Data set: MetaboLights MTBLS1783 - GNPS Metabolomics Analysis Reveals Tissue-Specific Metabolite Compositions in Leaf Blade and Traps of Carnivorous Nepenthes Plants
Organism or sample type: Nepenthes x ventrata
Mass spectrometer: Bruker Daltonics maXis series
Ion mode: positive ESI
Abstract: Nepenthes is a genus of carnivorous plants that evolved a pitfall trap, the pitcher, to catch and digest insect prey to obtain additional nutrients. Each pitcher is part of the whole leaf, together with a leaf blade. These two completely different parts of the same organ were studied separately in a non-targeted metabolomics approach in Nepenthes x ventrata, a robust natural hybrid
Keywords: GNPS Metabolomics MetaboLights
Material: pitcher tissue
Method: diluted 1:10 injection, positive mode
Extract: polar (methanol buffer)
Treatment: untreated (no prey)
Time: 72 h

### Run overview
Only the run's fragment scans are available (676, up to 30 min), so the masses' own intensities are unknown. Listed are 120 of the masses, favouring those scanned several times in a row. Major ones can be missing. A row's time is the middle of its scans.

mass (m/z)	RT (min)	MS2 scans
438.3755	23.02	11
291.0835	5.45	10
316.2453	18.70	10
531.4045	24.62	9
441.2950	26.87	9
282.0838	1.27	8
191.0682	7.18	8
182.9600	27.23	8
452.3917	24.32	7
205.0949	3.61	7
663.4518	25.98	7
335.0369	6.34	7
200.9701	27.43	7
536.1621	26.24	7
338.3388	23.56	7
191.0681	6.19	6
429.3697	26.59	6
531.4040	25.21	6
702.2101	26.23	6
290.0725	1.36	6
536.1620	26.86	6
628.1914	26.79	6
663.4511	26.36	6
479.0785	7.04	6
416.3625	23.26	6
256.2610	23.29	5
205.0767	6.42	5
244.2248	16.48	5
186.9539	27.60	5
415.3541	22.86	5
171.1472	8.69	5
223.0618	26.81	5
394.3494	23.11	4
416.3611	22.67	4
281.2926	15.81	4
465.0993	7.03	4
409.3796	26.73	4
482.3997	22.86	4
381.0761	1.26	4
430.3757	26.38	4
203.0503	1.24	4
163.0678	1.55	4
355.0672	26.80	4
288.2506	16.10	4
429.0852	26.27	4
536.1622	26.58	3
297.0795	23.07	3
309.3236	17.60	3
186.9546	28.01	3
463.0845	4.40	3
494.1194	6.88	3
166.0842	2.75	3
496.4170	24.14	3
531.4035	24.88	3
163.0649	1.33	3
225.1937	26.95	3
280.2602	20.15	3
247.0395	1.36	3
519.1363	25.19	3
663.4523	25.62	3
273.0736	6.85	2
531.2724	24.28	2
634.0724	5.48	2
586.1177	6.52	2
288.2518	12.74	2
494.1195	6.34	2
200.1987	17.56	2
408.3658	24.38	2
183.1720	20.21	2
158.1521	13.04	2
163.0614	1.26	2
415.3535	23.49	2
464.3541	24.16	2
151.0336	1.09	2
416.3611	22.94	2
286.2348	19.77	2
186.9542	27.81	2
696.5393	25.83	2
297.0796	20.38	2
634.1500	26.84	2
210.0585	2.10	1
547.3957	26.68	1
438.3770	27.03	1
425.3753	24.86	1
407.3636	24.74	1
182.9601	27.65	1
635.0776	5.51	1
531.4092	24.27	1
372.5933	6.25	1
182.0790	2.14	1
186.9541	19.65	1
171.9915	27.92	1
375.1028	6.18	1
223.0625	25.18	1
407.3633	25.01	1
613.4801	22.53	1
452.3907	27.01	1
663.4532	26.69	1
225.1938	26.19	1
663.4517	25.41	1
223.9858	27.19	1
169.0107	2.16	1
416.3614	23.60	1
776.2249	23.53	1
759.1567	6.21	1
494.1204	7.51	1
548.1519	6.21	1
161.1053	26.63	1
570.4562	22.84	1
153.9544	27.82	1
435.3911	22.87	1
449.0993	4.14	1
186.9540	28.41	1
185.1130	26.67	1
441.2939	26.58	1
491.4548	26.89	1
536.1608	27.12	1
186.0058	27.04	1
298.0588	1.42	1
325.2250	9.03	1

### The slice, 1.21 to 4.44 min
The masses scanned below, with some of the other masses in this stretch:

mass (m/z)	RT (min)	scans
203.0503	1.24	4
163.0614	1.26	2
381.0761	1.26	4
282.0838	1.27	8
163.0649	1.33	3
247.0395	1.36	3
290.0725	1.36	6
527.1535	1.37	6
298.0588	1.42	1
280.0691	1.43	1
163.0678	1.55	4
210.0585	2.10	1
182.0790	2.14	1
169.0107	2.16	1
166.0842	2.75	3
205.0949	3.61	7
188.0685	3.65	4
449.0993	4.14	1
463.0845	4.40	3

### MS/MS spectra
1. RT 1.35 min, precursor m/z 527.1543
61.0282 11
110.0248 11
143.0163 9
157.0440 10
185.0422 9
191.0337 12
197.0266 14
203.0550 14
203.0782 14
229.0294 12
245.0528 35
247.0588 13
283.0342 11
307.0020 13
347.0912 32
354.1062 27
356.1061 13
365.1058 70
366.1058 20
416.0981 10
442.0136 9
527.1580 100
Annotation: Ion formula C18H32NaO16+; adduct and structure open.

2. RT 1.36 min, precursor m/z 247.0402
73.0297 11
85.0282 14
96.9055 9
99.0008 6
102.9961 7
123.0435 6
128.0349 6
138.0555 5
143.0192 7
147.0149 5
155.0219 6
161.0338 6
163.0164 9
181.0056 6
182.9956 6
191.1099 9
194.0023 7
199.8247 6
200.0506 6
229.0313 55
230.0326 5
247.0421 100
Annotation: Ion formula probably C7H12NaO8+. This scan alone may not settle the call.

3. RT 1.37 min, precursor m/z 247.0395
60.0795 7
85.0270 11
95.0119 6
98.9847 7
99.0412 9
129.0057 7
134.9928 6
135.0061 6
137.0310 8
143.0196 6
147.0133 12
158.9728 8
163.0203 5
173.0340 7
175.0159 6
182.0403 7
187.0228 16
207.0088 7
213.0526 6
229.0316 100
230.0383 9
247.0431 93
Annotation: Ion formula probably C7H12NaO8+. This scan alone may not settle the call.
Fragment ions:
- m/z 95.0119 C5H3O2+
- m/z 99.0412 C3H8NaO2+
- m/z 134.9928 C3H3O6+
- m/z 163.0203 C3H8NaO6+ (C4H4O2 lost)
- m/z 187.0228 C7H7O6+
- m/z 229.0316 C7H10NaO7+ (H2O lost)
- m/z 247.0431 C7H12NaO8+ precursor

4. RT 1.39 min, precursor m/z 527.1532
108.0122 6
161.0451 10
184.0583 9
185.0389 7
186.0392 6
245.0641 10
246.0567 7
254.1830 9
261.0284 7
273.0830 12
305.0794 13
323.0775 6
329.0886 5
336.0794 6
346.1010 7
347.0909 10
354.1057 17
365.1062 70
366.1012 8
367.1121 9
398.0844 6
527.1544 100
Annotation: Ion C18H32NaO16+, likely [M+Na]+ of C18H32O16; structure open. Class: Organooxygen compounds.
Fragment ions:
- m/z 161.0451 C6H9O5+
- m/z 273.0830 C8H17O10+
- m/z 323.0775 C15H15O8+
- m/z 527.1544 C18H32NaO16+ precursor

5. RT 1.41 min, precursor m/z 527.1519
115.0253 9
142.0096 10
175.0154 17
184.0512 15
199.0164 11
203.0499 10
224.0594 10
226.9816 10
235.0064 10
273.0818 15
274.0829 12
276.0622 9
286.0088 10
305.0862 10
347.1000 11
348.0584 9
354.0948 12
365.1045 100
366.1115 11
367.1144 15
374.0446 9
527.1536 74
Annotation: Ion formula probably C18H32NaO16+. This scan alone may not settle the call.
Fragment ions:
- m/z 184.0512 C12H8O2+•
- m/z 273.0818 C8H17O10+
- m/z 274.0829 C15H14O5+•
- m/z 305.0862 C12H17O9+
- m/z 354.0948 C16H18O9+•
- m/z 365.1045 C12H22NaO11+
- m/z 527.1536 C18H32NaO16+ precursor

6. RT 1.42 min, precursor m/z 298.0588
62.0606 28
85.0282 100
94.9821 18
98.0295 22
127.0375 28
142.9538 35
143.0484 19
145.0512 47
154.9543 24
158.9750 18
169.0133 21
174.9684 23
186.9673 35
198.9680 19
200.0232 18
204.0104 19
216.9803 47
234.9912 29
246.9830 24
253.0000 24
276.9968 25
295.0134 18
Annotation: Fragments with one fitting formula: 85.0282 C4H5O2+, 62.0606 C2H8NO+.

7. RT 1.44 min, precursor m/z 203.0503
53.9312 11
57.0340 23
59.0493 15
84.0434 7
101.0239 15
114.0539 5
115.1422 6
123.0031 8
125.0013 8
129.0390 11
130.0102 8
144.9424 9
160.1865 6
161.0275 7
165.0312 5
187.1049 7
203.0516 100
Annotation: Ion formula probably C6H12NaO6+. This scan alone may not settle the call.

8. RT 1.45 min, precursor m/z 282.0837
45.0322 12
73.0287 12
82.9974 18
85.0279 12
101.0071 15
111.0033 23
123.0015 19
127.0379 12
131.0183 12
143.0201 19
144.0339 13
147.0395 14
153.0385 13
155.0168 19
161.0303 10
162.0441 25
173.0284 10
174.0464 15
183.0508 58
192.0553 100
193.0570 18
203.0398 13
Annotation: Fragments with one fitting formula: 85.0279 C4H5O2+, 73.0287 C3H5O2+, 45.0322 C2H5O+.

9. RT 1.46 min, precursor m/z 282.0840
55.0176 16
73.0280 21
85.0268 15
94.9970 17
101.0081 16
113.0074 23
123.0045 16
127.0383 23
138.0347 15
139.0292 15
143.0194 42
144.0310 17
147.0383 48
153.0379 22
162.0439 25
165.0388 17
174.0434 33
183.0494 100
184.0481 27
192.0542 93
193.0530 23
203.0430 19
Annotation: Fragments with one fitting formula: 73.0280 C3H5O2+, 55.0176 C3H3O+.

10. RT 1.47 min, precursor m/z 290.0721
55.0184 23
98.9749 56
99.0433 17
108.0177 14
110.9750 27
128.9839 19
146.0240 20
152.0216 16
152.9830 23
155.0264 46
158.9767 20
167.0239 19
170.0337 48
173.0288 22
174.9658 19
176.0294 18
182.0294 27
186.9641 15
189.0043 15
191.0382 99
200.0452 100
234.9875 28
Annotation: Fragments with one fitting formula: 55.0184 C3H3O+.

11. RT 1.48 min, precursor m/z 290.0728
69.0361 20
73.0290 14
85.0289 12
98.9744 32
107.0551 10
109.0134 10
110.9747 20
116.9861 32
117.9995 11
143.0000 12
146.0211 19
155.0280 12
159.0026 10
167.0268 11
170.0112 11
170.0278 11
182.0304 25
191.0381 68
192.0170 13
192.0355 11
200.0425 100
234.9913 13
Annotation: Fragments with one fitting formula: 85.0289 C4H5O2+, 73.0290 C3H5O2+.

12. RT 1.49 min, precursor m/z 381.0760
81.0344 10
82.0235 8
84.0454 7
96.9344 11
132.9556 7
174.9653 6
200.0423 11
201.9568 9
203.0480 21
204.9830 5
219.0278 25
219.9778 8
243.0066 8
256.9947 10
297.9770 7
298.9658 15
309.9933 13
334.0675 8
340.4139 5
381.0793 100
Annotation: Ion formula probably C15H18NaO10+. This scan alone may not settle the call.

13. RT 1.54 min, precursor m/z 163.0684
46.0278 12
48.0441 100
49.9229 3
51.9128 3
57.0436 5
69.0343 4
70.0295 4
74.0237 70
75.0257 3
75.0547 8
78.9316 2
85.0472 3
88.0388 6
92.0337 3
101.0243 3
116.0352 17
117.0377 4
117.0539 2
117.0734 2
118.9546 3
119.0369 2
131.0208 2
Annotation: Fragments with one fitting formula: 57.0436 C2H5N2+.

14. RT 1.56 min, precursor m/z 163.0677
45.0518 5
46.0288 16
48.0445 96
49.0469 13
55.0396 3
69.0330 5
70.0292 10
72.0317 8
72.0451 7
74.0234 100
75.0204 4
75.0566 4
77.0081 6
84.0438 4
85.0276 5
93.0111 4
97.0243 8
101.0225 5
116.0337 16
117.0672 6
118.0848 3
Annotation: Unknown.

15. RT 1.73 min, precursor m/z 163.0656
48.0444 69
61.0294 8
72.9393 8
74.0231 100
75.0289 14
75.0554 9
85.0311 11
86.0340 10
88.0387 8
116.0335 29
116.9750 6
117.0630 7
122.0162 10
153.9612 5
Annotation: Fragments with one fitting formula: 88.0387 C3H6NO2+, 75.0554 C2H7N2O+.

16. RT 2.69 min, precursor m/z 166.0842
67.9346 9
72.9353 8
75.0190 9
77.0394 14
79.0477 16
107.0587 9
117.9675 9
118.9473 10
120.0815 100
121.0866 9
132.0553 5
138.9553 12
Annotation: No confident match or formula.

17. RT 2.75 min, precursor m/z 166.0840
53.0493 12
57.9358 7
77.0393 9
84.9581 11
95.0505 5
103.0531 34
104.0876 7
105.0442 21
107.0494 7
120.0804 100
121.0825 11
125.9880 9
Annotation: Fragments with one fitting formula: 120.0804 C8H10N+, 105.0442 C6H5N2+.

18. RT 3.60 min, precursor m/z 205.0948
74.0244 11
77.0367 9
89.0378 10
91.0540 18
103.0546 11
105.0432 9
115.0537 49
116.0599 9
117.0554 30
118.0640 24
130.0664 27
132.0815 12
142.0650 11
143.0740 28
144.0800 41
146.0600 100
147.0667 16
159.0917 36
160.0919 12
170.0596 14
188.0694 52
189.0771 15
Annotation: [M+H]+ of C11H12N2O2, probably Tryptophan, NC(Cc1c[nH]c2ccccc12)C(=O)O. Class: Indoles and derivatives.
Fragment ions:
- m/z 74.0244 C2H4NO2+
- m/z 89.0378 C7H5+
- m/z 91.0540 C7H7+
- m/z 103.0546 C8H7+
- m/z 115.0537 C9H7+ (C2H6N2O2 lost)
- m/z 118.0640 C8H8N+ (C3H5NO2 lost)
- m/z 132.0815 C9H10N+ (C2H3NO2 lost)
- m/z 142.0650 C10H8N+ (CH5NO2 lost)
- m/z 144.0800 C10H10N+ (CH3NO2 lost)
- m/z 146.0600 C9H8NO+ (C2H5NO lost)
- m/z 147.0667 C9H9NO+•
- m/z 159.0917 C10H11N2+ tryptophan immonium
- m/z 170.0596 C11H8NO+ (H2O + NH3 lost)
- m/z 188.0694 C11H10NO2+ (NH3 lost)
- m/z 189.0771 C11H11NO2+•
Chance of each structure for C11H12N2O2 [M+H]+:
- Tryptophan, NC(Cc1c[nH]c2ccccc12)C(=O)O: 81%
- something else: 19%

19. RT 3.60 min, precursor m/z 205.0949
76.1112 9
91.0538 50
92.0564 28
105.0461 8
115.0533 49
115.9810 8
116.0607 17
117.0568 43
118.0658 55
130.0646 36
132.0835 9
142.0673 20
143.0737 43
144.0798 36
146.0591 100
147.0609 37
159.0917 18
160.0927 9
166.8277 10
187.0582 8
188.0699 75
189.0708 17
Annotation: [M+H]+ of C11H12N2O2, probably Tryptophan, NC(Cc1c[nH]c2ccccc12)C(=O)O. Class: Indoles and derivatives.
Fragment ions:
- m/z 91.0538 C7H7+
- m/z 115.0533 C9H7+ (C2H6N2O2 lost)
- m/z 116.0607 C9H8+•
- m/z 117.0568 C8H7N+•
- m/z 118.0658 C8H8N+ (C3H5NO2 lost)
- m/z 130.0646 C9H8N+ indolylmethyl (quinolinium)
- m/z 143.0737 C10H9N+•
- m/z 144.0798 C10H10N+ (CH3NO2 lost)
- m/z 146.0591 C9H8NO+ (C2H5NO lost)
- m/z 159.0917 C10H11N2+ tryptophan immonium
- m/z 188.0699 C11H10NO2+ (NH3 lost)
Chance of each structure for C11H12N2O2 [M+H]+:
- Tryptophan, NC(Cc1c[nH]c2ccccc12)C(=O)O: 80%
- something else: 20%

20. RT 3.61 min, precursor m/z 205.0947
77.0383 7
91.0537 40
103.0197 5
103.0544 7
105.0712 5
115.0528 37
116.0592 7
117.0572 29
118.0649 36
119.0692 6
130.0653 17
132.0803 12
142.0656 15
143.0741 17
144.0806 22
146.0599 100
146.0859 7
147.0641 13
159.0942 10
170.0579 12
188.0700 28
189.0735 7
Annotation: [M+H]+ of C11H12N2O2, probably Tryptophan, NC(Cc1c[nH]c2ccccc12)C(=O)O.
Fragment ions:
- m/z 77.0383 C6H5+ phenyl
- m/z 91.0537 C7H7+
- m/z 103.0544 C8H7+
- m/z 115.0528 C9H7+ (C2H6N2O2 lost)
- m/z 117.0572 C8H7N+•
- m/z 118.0649 C8H8N+ (C3H5NO2 lost)
- m/z 130.0653 C9H8N+ indolylmethyl (quinolinium)
- m/z 132.0803 C9H10N+ (C2H3NO2 lost)
- m/z 142.0656 C10H8N+ (CH5NO2 lost)
- m/z 144.0806 C10H10N+ (CH3NO2 lost)
- m/z 146.0599 C9H8NO+ (C2H5NO lost)
- m/z 188.0700 C11H10NO2+ (NH3 lost)
Chance of each structure for C11H12N2O2 [M+H]+:
- Tryptophan, NC(Cc1c[nH]c2ccccc12)C(=O)O: 82%
- something else: 18%

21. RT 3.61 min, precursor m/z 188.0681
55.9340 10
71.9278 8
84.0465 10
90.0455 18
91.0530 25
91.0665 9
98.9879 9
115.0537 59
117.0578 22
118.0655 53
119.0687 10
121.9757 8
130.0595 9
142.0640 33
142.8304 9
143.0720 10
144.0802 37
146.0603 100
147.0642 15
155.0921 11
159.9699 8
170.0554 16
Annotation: Elutes with scan 18, and together they fit one molecule, C11H12N2O2, as [M+H]+ there and [M+H-NH3]+ here. From this scan alone: Ion formula probably C9H11NNaO2+.
Fragment ions:
- m/z 90.0455 C7H6+•
- m/z 91.0530 C7H7+ (C2H4NNaO2 lost)
- m/z 115.0537 C9H7+
- m/z 117.0578 C8H7N+•
- m/z 118.0655 C8H8N+ (CH3NaO2 lost)
- m/z 146.0603 C9H8NO+

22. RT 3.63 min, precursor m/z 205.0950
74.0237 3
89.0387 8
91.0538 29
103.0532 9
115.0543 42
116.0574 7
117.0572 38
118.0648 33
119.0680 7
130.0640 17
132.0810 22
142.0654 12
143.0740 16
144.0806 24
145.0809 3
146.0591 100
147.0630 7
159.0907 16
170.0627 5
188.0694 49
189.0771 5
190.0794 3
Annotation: [M+H]+ of C11H12N2O2, probably Tryptophan, NC(Cc1c[nH]c2ccccc12)C(=O)O.
Fragment ions:
- m/z 89.0387 C7H5+
- m/z 91.0538 C7H7+
- m/z 103.0532 C8H7+
- m/z 115.0543 C9H7+ (C2H6N2O2 lost)
- m/z 117.0572 C8H7N+•
- m/z 118.0648 C8H8N+ (C3H5NO2 lost)
- m/z 130.0640 C9H8N+ indolylmethyl (quinolinium)
- m/z 132.0810 C9H10N+ (C2H3NO2 lost)
- m/z 142.0654 C10H8N+ (CH5NO2 lost)
- m/z 144.0806 C10H10N+ (CH3NO2 lost)
- m/z 146.0591 C9H8NO+ (C2H5NO lost)
- m/z 159.0907 C10H11N2+ tryptophan immonium
- m/z 188.0694 C11H10NO2+ (NH3 lost)
Chance of each structure for C11H12N2O2 [M+H]+:
- Tryptophan, NC(Cc1c[nH]c2ccccc12)C(=O)O: 83%
- something else: 17%

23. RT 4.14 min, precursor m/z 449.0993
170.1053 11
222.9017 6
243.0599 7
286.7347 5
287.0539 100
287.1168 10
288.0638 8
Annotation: Formula candidates: C20H21N2O8S+, score 0.19.

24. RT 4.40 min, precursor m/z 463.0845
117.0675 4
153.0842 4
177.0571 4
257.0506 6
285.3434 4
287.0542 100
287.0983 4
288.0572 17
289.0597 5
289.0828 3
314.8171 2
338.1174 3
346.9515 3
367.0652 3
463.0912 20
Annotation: [M+H]+ of C21H18O12; a weak lead is Scutellarein-7-glucuronide, O=C(O)C1OC(Oc2cc3oc(-c4ccc(O)cc4)cc(=O)c3c(O)c2O)C(O)C(O)C1O or something close to it. This scan alone may not settle the call.
Fragment ions:
- m/z 287.0542 C15H11O6+
- m/z 463.0912 C21H19O12+ precursor
Chance of each structure:
- Scutellarein-7-glucuronide, O=C(O)C1OC(Oc2cc3oc(-c4ccc(O)cc4)cc(=O)c3c(O)c2O)C(O)C(O)C1O as [M+H]+: 26%
- O=C(O)C1OC(Oc2cc3c(O)cc(O)cc3[o+]c2-c2ccc(O)c(O)c2)C(O)C(O)C1O as [M]+: 12%
- O=C(O)C1OC(Oc2cc(O)c3cc(O)c(-c4ccc(O)c(O)c4)[o+]c3c2)C(O)C(O)C1O as [M]+: 7%
- O=C(O)C1OC(Oc2cc(-c3[o+]c4cc(O)cc(O)c4cc3O)ccc2O)C(O)C(O)C1O as [M]+: 5%
- Luteolin 3'-o-glucuronide, O=C(O)C1OC(Oc2cc(-c3cc(=O)c4c(O)cc(O)cc4o3)ccc2O)C(O)C(O)C1O as [M+H]+: 3%
- something else: 47%

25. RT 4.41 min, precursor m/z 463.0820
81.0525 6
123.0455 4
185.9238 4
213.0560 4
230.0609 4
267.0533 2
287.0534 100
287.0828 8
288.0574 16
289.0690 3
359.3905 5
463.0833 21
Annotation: [M+H]+ of C21H18O12; a weak lead is Scutellarein-7-glucuronide, O=C(O)C1OC(Oc2cc3oc(-c4ccc(O)cc4)cc(=O)c3c(O)c2O)C(O)C(O)C1O or something close to it. Class: Flavonoids. This scan alone may not settle the call.
Fragment ions:
- m/z 287.0534 C15H11O6+
- m/z 463.0833 C21H19O12+ precursor
Chance of each structure:
- Scutellarein-7-glucuronide, O=C(O)C1OC(Oc2cc3oc(-c4ccc(O)cc4)cc(=O)c3c(O)c2O)C(O)C(O)C1O as [M+H]+: 23%
- O=C(O)C1OC(Oc2cc3c(O)cc(O)cc3[o+]c2-c2ccc(O)c(O)c2)C(O)C(O)C1O as [M]+: 11%
- O=C(O)C1OC(Oc2cc(O)c3cc(O)c(-c4ccc(O)c(O)c4)[o+]c3c2)C(O)C(O)C1O as [M]+: 7%
- O=C(O)C1OC(Oc2cc(-c3[o+]c4cc(O)cc(O)c4cc3O)ccc2O)C(O)C(O)C1O as [M]+: 4%
- Luteolin 3'-o-glucuronide, O=C(O)C1OC(Oc2cc(-c3cc(=O)c4c(O)cc(O)cc4o3)ccc2O)C(O)C(O)C1O as [M+H]+: 3%
- something else: 52%

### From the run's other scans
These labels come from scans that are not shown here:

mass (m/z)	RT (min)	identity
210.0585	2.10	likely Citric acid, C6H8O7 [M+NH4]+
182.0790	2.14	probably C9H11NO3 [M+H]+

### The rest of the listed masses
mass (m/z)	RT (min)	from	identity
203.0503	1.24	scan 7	tentatively C6H12NaO6+
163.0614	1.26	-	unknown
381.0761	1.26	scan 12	tentatively C15H18NaO10+
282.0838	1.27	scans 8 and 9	unknown
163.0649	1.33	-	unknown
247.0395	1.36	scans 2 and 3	tentatively C7H12NaO8+
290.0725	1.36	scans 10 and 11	unknown
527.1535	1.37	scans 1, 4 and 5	probably C18H32O16 [M+Na]+
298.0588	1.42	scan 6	unknown
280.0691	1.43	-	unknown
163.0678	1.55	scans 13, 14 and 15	unknown
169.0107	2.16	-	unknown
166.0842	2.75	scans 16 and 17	unknown
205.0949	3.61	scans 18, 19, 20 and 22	likely Tryptophan, C11H12N2O2 [M+H]+
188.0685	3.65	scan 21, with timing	tentatively C9H11NNaO2+, though it may just be [M+H-NH3]+ of the molecule that gives 205.0949 (likely Tryptophan)
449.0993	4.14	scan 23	unknown
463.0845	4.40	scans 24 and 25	tentatively Scutellarein-7-glucuronide or an isomer, C21H18O12 [M+H]+